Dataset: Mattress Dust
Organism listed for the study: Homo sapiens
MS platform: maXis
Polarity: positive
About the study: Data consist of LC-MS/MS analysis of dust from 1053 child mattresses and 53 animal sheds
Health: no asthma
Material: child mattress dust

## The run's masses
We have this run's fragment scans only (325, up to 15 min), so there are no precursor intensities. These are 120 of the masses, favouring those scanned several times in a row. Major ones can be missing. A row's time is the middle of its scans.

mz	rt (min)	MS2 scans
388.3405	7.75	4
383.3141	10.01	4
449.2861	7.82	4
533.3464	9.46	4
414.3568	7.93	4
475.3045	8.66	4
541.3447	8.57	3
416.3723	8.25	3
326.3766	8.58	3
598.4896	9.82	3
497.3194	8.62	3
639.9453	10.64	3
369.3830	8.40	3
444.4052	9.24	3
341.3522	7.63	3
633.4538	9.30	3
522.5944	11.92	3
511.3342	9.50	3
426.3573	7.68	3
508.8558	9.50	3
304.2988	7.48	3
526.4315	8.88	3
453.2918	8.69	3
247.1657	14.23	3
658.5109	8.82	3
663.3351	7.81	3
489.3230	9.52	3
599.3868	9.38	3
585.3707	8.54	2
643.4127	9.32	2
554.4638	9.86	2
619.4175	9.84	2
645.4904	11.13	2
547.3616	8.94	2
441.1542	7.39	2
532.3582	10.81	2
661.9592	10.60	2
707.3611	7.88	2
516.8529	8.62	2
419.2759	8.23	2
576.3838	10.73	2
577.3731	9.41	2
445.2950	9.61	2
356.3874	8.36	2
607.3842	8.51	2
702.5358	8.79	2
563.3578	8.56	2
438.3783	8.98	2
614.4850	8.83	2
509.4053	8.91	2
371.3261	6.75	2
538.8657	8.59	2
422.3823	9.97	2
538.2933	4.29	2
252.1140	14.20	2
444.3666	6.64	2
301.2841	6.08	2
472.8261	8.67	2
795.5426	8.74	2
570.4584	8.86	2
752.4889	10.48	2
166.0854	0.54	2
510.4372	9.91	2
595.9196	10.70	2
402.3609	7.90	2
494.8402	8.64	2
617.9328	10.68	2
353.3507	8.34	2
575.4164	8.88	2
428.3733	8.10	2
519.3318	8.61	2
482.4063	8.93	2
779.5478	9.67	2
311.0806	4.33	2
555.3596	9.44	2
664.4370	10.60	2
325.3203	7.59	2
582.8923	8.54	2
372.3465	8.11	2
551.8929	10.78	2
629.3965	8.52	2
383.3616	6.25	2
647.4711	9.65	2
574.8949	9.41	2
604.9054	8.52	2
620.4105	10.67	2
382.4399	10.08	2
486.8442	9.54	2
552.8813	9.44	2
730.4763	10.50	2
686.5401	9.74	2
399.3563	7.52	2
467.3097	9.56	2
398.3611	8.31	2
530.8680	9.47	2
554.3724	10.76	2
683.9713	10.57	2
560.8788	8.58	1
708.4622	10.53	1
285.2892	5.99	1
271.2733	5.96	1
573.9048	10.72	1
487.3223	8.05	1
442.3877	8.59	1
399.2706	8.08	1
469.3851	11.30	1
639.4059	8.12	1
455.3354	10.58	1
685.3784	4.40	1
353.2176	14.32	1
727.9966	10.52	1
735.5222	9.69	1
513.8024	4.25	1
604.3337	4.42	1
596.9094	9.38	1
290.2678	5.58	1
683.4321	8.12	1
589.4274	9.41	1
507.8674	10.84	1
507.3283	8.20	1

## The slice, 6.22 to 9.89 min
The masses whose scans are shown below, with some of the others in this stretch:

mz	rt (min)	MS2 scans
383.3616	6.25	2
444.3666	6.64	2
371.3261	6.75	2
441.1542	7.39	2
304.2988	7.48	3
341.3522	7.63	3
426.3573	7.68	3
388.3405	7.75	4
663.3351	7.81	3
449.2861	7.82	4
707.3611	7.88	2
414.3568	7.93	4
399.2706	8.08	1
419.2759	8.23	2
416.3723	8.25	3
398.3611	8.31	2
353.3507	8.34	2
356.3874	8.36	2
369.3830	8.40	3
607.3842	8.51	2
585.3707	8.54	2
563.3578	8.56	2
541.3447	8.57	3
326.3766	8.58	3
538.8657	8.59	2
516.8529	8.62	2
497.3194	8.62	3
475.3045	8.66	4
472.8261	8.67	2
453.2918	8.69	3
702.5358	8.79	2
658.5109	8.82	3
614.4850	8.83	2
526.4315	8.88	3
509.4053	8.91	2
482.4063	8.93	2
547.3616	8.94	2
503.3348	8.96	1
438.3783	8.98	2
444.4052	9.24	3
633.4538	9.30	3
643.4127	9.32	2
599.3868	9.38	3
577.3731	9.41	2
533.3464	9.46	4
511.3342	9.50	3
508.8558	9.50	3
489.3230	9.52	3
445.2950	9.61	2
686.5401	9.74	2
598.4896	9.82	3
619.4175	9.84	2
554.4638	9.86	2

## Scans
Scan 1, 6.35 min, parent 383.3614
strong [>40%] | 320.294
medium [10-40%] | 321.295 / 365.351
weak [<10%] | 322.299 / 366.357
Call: Tentatively N-[3-(dimethylamino)propyl]-12-hydroxyoctadec-9-enamide, CCCCCCC(O)CC=CCCCCCCCC(=O)NCCCN(C)C or a related isomer (C23H46N2O2, [M+H]+). Confidence 0.51. Class: Fatty Acyls.
Possible structures for C23H46N2O2 [M+H]+ (probability): N-[3-(dimethylamino)propyl]-12-hydroxyoctadec-9-enamide, CCCCCCC(O)CC=CCCCCCCCC(=O)NCCCN(C)C 0.40; none of these 0.60
Assigned peaks: 365.351 = C23H45N2O+; 320.294 = C21H38NO+

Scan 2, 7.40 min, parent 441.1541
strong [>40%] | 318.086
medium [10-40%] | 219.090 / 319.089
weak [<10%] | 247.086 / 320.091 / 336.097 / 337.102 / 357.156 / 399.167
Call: C25H21N4O4+; most likely C25H20N4O4 as [M+H]+. No structure assigned. Confidence 0.80.
Possible structures for C25H20N4O4 [M+H]+ (probability): COc1ccccc1NC(=O)c1cc2ccccc2c(N=Nc2ccc(C(N)=O)cc2)c1O 0.35; none of these 0.65
Assigned peaks: 357.156 = C23H21N2O2+; 336.097 = C18H14N3O4+; 318.086 = C18H12N3O3+; 247.086 = C16H11N2O+; 219.090 = C15H11N2+

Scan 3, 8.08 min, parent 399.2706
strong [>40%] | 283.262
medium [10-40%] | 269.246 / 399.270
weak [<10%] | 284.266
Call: Formula candidates: C22H39O6+ 0.10.

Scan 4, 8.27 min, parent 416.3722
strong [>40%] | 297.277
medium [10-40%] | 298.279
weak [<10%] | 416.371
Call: Ion formula probably C24H50NO4+. Confidence 0.75.
Possible structures for C24H50NO4 [M]+ (probability): CCCCCCCCCCCCCCCCC(=O)OCC[N+](C)(CCO)CCO (in silico) 0.11; none of these 0.89
Assigned peaks: 416.371 = C24H50NO4+ (precursor); 297.277 = C19H37O2+

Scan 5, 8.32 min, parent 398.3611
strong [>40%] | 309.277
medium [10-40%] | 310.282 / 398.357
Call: Tentatively CCCCCCCCC=CCCCCCCCC(=O)OCC[N+](C)(C)CCO or a related isomer (C24H48NO3, [M]+). Confidence 0.58. Class: Fatty Acyls.
Assigned peaks: 309.277 = C20H37O2+

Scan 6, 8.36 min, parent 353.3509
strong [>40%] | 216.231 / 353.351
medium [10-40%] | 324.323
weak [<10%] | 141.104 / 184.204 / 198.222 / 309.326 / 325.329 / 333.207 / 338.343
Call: C22H45N2O+; most likely C22H44N2O as [M+H]+. No structure assigned. This scan alone may not settle the call. Confidence 0.76.
Possible structures (probability): 2-(2-heptadecyl-4,5-dihydroimidazol-1-yl)ethanol, CCCCCCCCCCCCCCCCCC1=NCCN1CCO as [M+H]+ 0.39; 2-[2-(15-methylhexadecyl)-4,5-dihydroimidazol-1-yl]ethanol, CC(C)CCCCCCCCCCCCCCC1=NCCN1CCO as [M+H]+ 0.07; CCCCCCCCCCCCCCCC1=NCC[N+]1(CC)CCO as [M]+ 0.03; none of these 0.51
Assigned peaks: 353.351 = C22H45N2O+ (precursor); 324.323 = C21H42NO+; 309.326 = C20H41N2+; 216.231 = C13H30NO+; 198.222 = C13H28N+; 184.204 = C12H26N+; 141.104 = C7H13N2O+

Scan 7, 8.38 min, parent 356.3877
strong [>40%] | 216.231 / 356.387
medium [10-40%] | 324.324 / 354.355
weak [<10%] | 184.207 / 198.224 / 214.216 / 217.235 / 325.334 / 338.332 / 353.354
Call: Tentatively didecyl-(2-hydroxyethyl)-methylazanium, CCCCCCCCCC[N+](C)(CCO)CCCCCCCCCC or a related isomer (C23H50NO, [M]+). Confidence 0.68. Class: Organonitrogen compounds.
Assigned peaks: 356.387 = C23H50NO+ (precursor); 216.231 = C13H30NO+; 214.216 = C13H28NO+; 198.224 = C13H28N+; 184.207 = C12H26N+

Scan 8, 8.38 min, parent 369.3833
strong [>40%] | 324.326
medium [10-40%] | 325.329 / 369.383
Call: Likely Stearamidopropyl dimethylamine, CCCCCCCCCCCCCCCCCC(=O)NCCCN(C)C or a close isomer (C23H48N2O, [M+H]+). Confidence 0.80. Class: Fatty Acyls.
Assigned peaks: 369.383 = C23H49N2O+ (precursor); 324.326 = C21H42NO+

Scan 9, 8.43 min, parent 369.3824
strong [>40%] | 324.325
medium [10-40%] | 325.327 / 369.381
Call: Likely Stearamidopropyl dimethylamine, CCCCCCCCCCCCCCCCCC(=O)NCCCN(C)C or a close isomer (C23H48N2O, [M+H]+). Confidence 0.80. Class: Fatty Acyls.
Assigned peaks: 369.381 = C23H49N2O+ (precursor); 324.325 = C21H42NO+

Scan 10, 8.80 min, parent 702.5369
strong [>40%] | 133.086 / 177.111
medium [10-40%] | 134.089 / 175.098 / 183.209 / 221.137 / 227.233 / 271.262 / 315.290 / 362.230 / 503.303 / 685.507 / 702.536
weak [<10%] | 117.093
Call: Tentatively CCCCCCCCCCCCCOCCOCCOCCOCCOCCOCCOCCOCCOCCOCCOCCO or a related isomer (C35H72O12, [M+NH4]+). Confidence 0.51. Class: Organooxygen compounds.
Possible structures for C35H72O12 [M+NH4]+ (probability): CCCCCCCCCCCCCOCCOCCOCCOCCOCCOCCOCCOCCOCCOCCOCCO 0.41; CC(C)CCCCCCCCCCOCCOCCOCCOCCOCCOCCOCCOCCOCCOCCOCCO 0.07; none of these 0.52
Assigned peaks: 702.536 = C35H76NO12+ (precursor); 685.507 = C35H73O12+; 503.303 = C22H47O12+; 362.230 = C21H32NO4+; 315.290 = C19H39O3+; 271.262 = C17H35O2+; 221.137 = C10H21O5+; 183.209 = C13H27+; 175.098 = C8H15O4+; 133.086 = C6H13O3+; 117.093 = C6H13O2+

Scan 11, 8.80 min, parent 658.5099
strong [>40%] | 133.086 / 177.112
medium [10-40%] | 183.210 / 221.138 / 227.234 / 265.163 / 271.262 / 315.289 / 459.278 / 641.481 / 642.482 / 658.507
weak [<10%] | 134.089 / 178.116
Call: Tentatively C13-Alcohol-10-ethoxylate, CCCCCCCCCCCCCOCCOCCOCCOCCOCCOCCOCCOCCOCCOCCO or a related isomer (C33H68O11, [M+NH4]+). Confidence 0.52. Class: Organooxygen compounds.
Possible structures for C33H68O11 [M+NH4]+ (probability): C13-Alcohol-10-ethoxylate, CCCCCCCCCCCCCOCCOCCOCCOCCOCCOCCOCCOCCOCCOCCO 0.41; CC(C)CCCCCCCCCCOCCOCCOCCOCCOCCOCCOCCOCCOCCOCCO 0.04; none of these 0.55
Assigned peaks: 658.507 = C33H72NO11+ (precursor); 641.481 = C33H69O11+; 459.278 = C20H43O11+; 315.289 = C19H39O3+; 271.262 = C17H35O2+; 265.163 = C12H25O6+; 221.138 = C10H21O5+; 183.210 = C13H27+; 133.086 = C6H13O3+

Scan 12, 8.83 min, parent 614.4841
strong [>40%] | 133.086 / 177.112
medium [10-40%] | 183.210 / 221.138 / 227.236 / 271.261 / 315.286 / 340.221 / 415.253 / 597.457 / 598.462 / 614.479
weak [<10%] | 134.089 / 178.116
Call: C31H68NO10+; most likely C31H64O10 as [M+NH4]+. No structure assigned. Confidence 0.88. Class: Organooxygen compounds.
Possible structures for C31H64O10 [M+NH4]+ (probability): CCCCCCCCCCCCCOCCOCCOCCOCCOCCOCCOCCOCCOCCO 0.37; CC(C)CCCCCCCCCCOCCOCCOCCOCCOCCOCCOCCOCCOCCO 0.06; CCCCCCCCCCC(C)COCCOCCOCCOCCOCCOCCOCCOCCOCCO 0.04; none of these 0.53
Assigned peaks: 614.479 = C31H68NO10+ (precursor); 597.457 = C31H65O10+; 415.253 = C18H39O10+; 315.286 = C19H39O3+; 271.261 = C17H35O2+; 227.236 = C15H31O+; 221.138 = C10H21O5+; 183.210 = C13H27+; 133.086 = C6H13O3+

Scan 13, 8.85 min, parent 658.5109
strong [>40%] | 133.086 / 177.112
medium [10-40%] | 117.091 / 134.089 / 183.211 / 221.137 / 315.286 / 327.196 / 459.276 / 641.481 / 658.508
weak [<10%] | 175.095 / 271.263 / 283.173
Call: C33H72NO11+; most likely C33H68O11 as [M+NH4]+. No structure assigned. Confidence 0.96. Class: Organooxygen compounds.
Possible structures for C33H68O11 [M+NH4]+ (probability): C13-Alcohol-10-ethoxylate, CCCCCCCCCCCCCOCCOCCOCCOCCOCCOCCOCCOCCOCCOCCO 0.26; CC(C)CCCCCCCCCCOCCOCCOCCOCCOCCOCCOCCOCCOCCOCCO 0.09; none of these 0.65
Assigned peaks: 658.508 = C33H72NO11+ (precursor); 641.481 = C33H69O11+; 459.276 = C20H43O11+; 327.196 = C21H27O3+; 315.286 = C19H39O3+; 283.173 = C12H27O7+; 271.263 = C17H35O2+; 221.137 = C10H21O5+; 183.211 = C13H27+; 175.095 = C8H15O4+; 133.086 = C6H13O3+; 117.091 = C6H13O2+

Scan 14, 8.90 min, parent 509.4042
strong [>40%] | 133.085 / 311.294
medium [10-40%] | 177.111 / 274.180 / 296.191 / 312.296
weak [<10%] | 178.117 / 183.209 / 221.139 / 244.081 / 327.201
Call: Composition C27H57O8+; not identified further. Another ion of the same compound would help confirm this. Much of the strong signal is not assigned to this ion.

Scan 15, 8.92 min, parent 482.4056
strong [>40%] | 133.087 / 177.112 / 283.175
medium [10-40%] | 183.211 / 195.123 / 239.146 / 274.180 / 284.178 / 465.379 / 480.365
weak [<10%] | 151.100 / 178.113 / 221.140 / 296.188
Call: C25H56NO7+; most likely C25H52O7 as [M+NH4]+. No structure assigned. Confidence 0.86.
Possible structures for C25H52O7 [M+NH4]+ (probability): CCCCCCCCCCCCCOCCOCCOCCOCCOCCOCCO 0.24; CCCCCCCCCCCC(C)OCCOCCOCCOCCOCCOCCO (in silico) 0.08; none of these 0.68
Assigned peaks: 465.379 = C25H53O7+; 283.175 = C12H27O7+; 239.146 = C10H23O6+; 195.123 = C8H19O5+; 183.211 = C13H27+

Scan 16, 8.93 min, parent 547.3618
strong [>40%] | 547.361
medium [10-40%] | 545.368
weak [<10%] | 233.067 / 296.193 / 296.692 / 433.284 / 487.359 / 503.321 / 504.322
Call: Composition C27H56KO8+; not identified further. Another ion of the same compound would help confirm this.

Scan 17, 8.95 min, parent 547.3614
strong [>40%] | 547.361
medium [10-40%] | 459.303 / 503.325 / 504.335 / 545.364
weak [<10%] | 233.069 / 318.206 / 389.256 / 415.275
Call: Composition C27H56KO8+; not identified further. Another ion of the same compound would help confirm this.

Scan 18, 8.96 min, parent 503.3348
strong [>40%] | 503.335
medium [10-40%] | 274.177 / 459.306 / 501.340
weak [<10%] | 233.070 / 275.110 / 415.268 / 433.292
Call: Comes out with scan 15, and together they fit one molecule, C25H52O7, as [M+NH4]+ there and [M+K]+ here. The ion is then C25H52KO7+.

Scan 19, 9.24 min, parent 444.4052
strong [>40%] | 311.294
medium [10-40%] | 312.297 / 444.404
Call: Ion formula probably C26H54NO4+. Confidence 0.68.
Possible structures for C26H54NO4 [M]+ (probability): CCCCCCCCCCCCCCCCCC(=O)OCC[N+](C)(C)CCOCCO (in silico) 0.11; none of these 0.89
Assigned peaks: 444.404 = C26H54NO4+ (precursor); 311.294 = C20H39O2+

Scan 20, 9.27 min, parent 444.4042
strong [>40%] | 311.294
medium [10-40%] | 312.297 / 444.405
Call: Ion formula probably C26H54NO4+. Confidence 0.68.
Possible structures for C26H54NO4 [M]+ (probability): CCCCCCCCCCCCCCCCCC(=O)OCC[N+](C)(C)CCOCCO (in silico) 0.11; none of these 0.89
Assigned peaks: 444.405 = C26H54NO4+ (precursor); 311.294 = C20H39O2+

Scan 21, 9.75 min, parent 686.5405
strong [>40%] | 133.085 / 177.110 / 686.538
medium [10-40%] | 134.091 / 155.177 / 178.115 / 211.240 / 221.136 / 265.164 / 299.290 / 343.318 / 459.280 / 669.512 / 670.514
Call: C35H76NO11+; most likely C35H72O11 as [M+NH4]+. No structure assigned. This scan alone may not settle the call. Confidence 0.77.
Possible structures for C35H72O11 [M+NH4]+ (probability): CCCCCCCCCCCCCCCOCCOCCOCCOCCOCCOCCOCCOCCOCCOCCO 0.33; none of these 0.67
Assigned peaks: 686.538 = C35H76NO11+ (precursor); 670.514 = C34H72NO11+; 669.512 = C35H73O11+; 459.280 = C20H43O11+; 343.318 = C21H43O3+; 265.164 = C12H25O6+; 221.136 = C10H21O5+; 211.240 = C15H31+; 133.085 = C6H13O3+

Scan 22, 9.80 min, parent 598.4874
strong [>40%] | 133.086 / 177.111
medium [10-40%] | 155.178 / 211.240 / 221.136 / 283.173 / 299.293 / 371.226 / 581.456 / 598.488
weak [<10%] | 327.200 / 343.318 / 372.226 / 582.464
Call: Tentatively CCCCCCCCCCCCCCCOCCOCCOCCOCCOCCOCCOCCOCCO or a related isomer (C31H64O9, [M+NH4]+). Confidence 0.51. Class: Organooxygen compounds.
Possible structures for C31H64O9 [M+NH4]+ (probability): CCCCCCCCCCCCCCCOCCOCCOCCOCCOCCOCCOCCOCCO 0.41; none of these 0.59
Assigned peaks: 598.488 = C31H68NO9+ (precursor); 582.464 = C30H64NO9+; 581.456 = C31H65O9+; 372.226 = C15H34NO9+; 371.226 = C16H35O9+; 327.200 = C14H31O8+; 299.293 = C19H39O2+; 283.173 = C12H27O7+; 211.240 = C15H31+; 155.178 = C11H23+

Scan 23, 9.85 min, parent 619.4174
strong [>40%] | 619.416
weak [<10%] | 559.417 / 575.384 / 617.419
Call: Appears at about the same time as scan 22, and together they fit one molecule, C31H64O9, as [M+NH4]+ there and [M+K]+ here. The ion is then C31H64KO9+.

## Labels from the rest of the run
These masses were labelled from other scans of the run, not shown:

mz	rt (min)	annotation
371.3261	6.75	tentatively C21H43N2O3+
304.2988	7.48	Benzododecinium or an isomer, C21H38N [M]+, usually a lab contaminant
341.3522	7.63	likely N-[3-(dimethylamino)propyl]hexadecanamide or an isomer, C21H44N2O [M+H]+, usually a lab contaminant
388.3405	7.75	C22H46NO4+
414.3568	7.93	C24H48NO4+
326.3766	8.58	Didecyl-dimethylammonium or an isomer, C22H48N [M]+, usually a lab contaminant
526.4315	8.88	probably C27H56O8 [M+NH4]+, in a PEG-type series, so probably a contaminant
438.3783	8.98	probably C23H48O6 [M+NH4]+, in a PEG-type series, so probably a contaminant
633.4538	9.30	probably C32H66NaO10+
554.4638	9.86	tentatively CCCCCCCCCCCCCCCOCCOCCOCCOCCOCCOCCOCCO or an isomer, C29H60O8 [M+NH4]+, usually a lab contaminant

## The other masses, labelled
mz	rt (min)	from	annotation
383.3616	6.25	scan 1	tentatively N-[3-(dimethylamino)propyl]-12-hydroxyoctadec-9-enamide or an isomer, C23H46N2O2 [M+H]+, usually a lab contaminant
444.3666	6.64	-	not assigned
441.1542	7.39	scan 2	probably C25H20N4O4 [M+H]+
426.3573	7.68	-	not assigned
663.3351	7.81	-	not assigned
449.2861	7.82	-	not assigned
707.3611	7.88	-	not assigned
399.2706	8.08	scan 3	not assigned
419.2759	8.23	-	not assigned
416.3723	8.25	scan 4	tentatively C24H50NO4+
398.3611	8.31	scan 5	tentatively CCCCCCCCC=CCCCCCCCC(=O)OCC[N+](C)(C)CCO or an isomer, C24H48NO3 [M]+, usually a lab contaminant
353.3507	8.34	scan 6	probably C22H44N2O [M+H]+
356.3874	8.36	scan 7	tentatively didecyl-(2-hydroxyethyl)-methylazanium or an isomer, C23H50NO [M]+
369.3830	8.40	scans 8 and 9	likely Stearamidopropyl dimethylamine or an isomer, C23H48N2O [M+H]+, usually a lab contaminant
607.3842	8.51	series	probably an ethoxylated polymer, one of a series 44.026 Da apart in neutral mass
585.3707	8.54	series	probably an ethoxylated polymer, one of a series 44.026 Da apart in neutral mass
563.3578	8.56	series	probably an ethoxylated polymer, one of a series 44.026 Da apart in neutral mass
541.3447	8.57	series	probably an ethoxylated polymer, one of a series 44.026 Da apart in neutral mass
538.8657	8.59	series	probably an ethoxylated polymer, one of a series 44.026 Da apart in neutral mass
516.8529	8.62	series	probably an ethoxylated polymer, one of a series 44.026 Da apart in neutral mass
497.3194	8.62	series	probably an ethoxylated polymer, one of a series 44.026 Da apart in neutral mass
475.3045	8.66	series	probably an ethoxylated polymer, one of a series 44.026 Da apart in neutral mass
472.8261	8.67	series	probably an ethoxylated polymer, one of a series 44.026 Da apart in neutral mass
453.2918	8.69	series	probably an ethoxylated polymer, one of a series 44.026 Da apart in neutral mass
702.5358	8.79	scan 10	tentatively CCCCCCCCCCCCCOCCOCCOCCOCCOCCOCCOCCOCCOCCOCCOCCO or an isomer, C35H72O12 [M+NH4]+, usually a lab contaminant
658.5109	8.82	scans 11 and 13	tentatively C13-Alcohol-10-ethoxylate or an isomer, C33H68O11 [M+NH4]+, usually a lab contaminant
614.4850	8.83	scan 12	probably C31H64O10 [M+NH4]+, in a PEG-type series, so probably a contaminant
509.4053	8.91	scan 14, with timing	probably [M+H]+ of the molecule that gives 526.4315 (C27H56O8), in a PEG-type series, so probably a contaminant
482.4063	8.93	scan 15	probably C25H52O7 [M+NH4]+, in a PEG-type series, so probably a contaminant
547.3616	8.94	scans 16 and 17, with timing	probably [M+K]+ of the molecule that gives 526.4315 (C27H56O8), in a PEG-type series, so probably a contaminant
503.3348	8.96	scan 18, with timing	probably [M+K]+ of the molecule that gives 482.4063 (C25H52O7), in a PEG-type series, so probably a contaminant
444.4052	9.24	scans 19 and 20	tentatively C26H54NO4+
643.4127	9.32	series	probably an ethoxylated polymer, one of a series 44.026 Da apart in neutral mass
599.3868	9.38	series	probably an ethoxylated polymer, one of a series 44.026 Da apart in neutral mass
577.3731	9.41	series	probably an ethoxylated polymer, one of a series 44.026 Da apart in neutral mass
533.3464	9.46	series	probably an ethoxylated polymer, one of a series 44.026 Da apart in neutral mass
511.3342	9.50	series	probably an ethoxylated polymer, one of a series 44.026 Da apart in neutral mass
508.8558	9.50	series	probably an ethoxylated polymer, one of a series 44.026 Da apart in neutral mass
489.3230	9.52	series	probably an ethoxylated polymer, one of a series 44.026 Da apart in neutral mass
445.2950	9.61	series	probably an ethoxylated polymer, one of a series 44.026 Da apart in neutral mass
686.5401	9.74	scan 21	probably C35H72O11 [M+NH4]+, in a PEG-type series, so probably a contaminant
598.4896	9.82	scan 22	tentatively CCCCCCCCCCCCCCCOCCOCCOCCOCCOCCOCCOCCOCCO or an isomer, C31H64O9 [M+NH4]+, usually a lab contaminant
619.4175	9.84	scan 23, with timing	probably [M+K]+ of the molecule that gives 598.4896 (tentatively CCCCCCCCCCCCCCCOCCOCCOCCOCCOCCOCCOCCOCCO or an isomer), usually a lab contaminant

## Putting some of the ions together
- At 8.88 min, 3 masses probably come from one molecule, C27H56O8, in a PEG-type series, so probably a contaminant: 526.4315 [M+NH4]+, 509.4053 [M+H]+ and 547.3616 [M+K]+.
- At 8.93 min, 2 masses probably come from one molecule, C25H52O7, in a PEG-type series, so probably a contaminant: 482.4063 [M+NH4]+ and 503.3348 [M+K]+.
- At 9.82 min, 2 masses probably come from one molecule, tentatively CCCCCCCCCCCCCCCOCCOCCOCCOCCOCCOCCOCCOCCO or an isomer (C31H64O9), usually a lab contaminant: 598.4896 [M+NH4]+ and 619.4175 [M+K]+.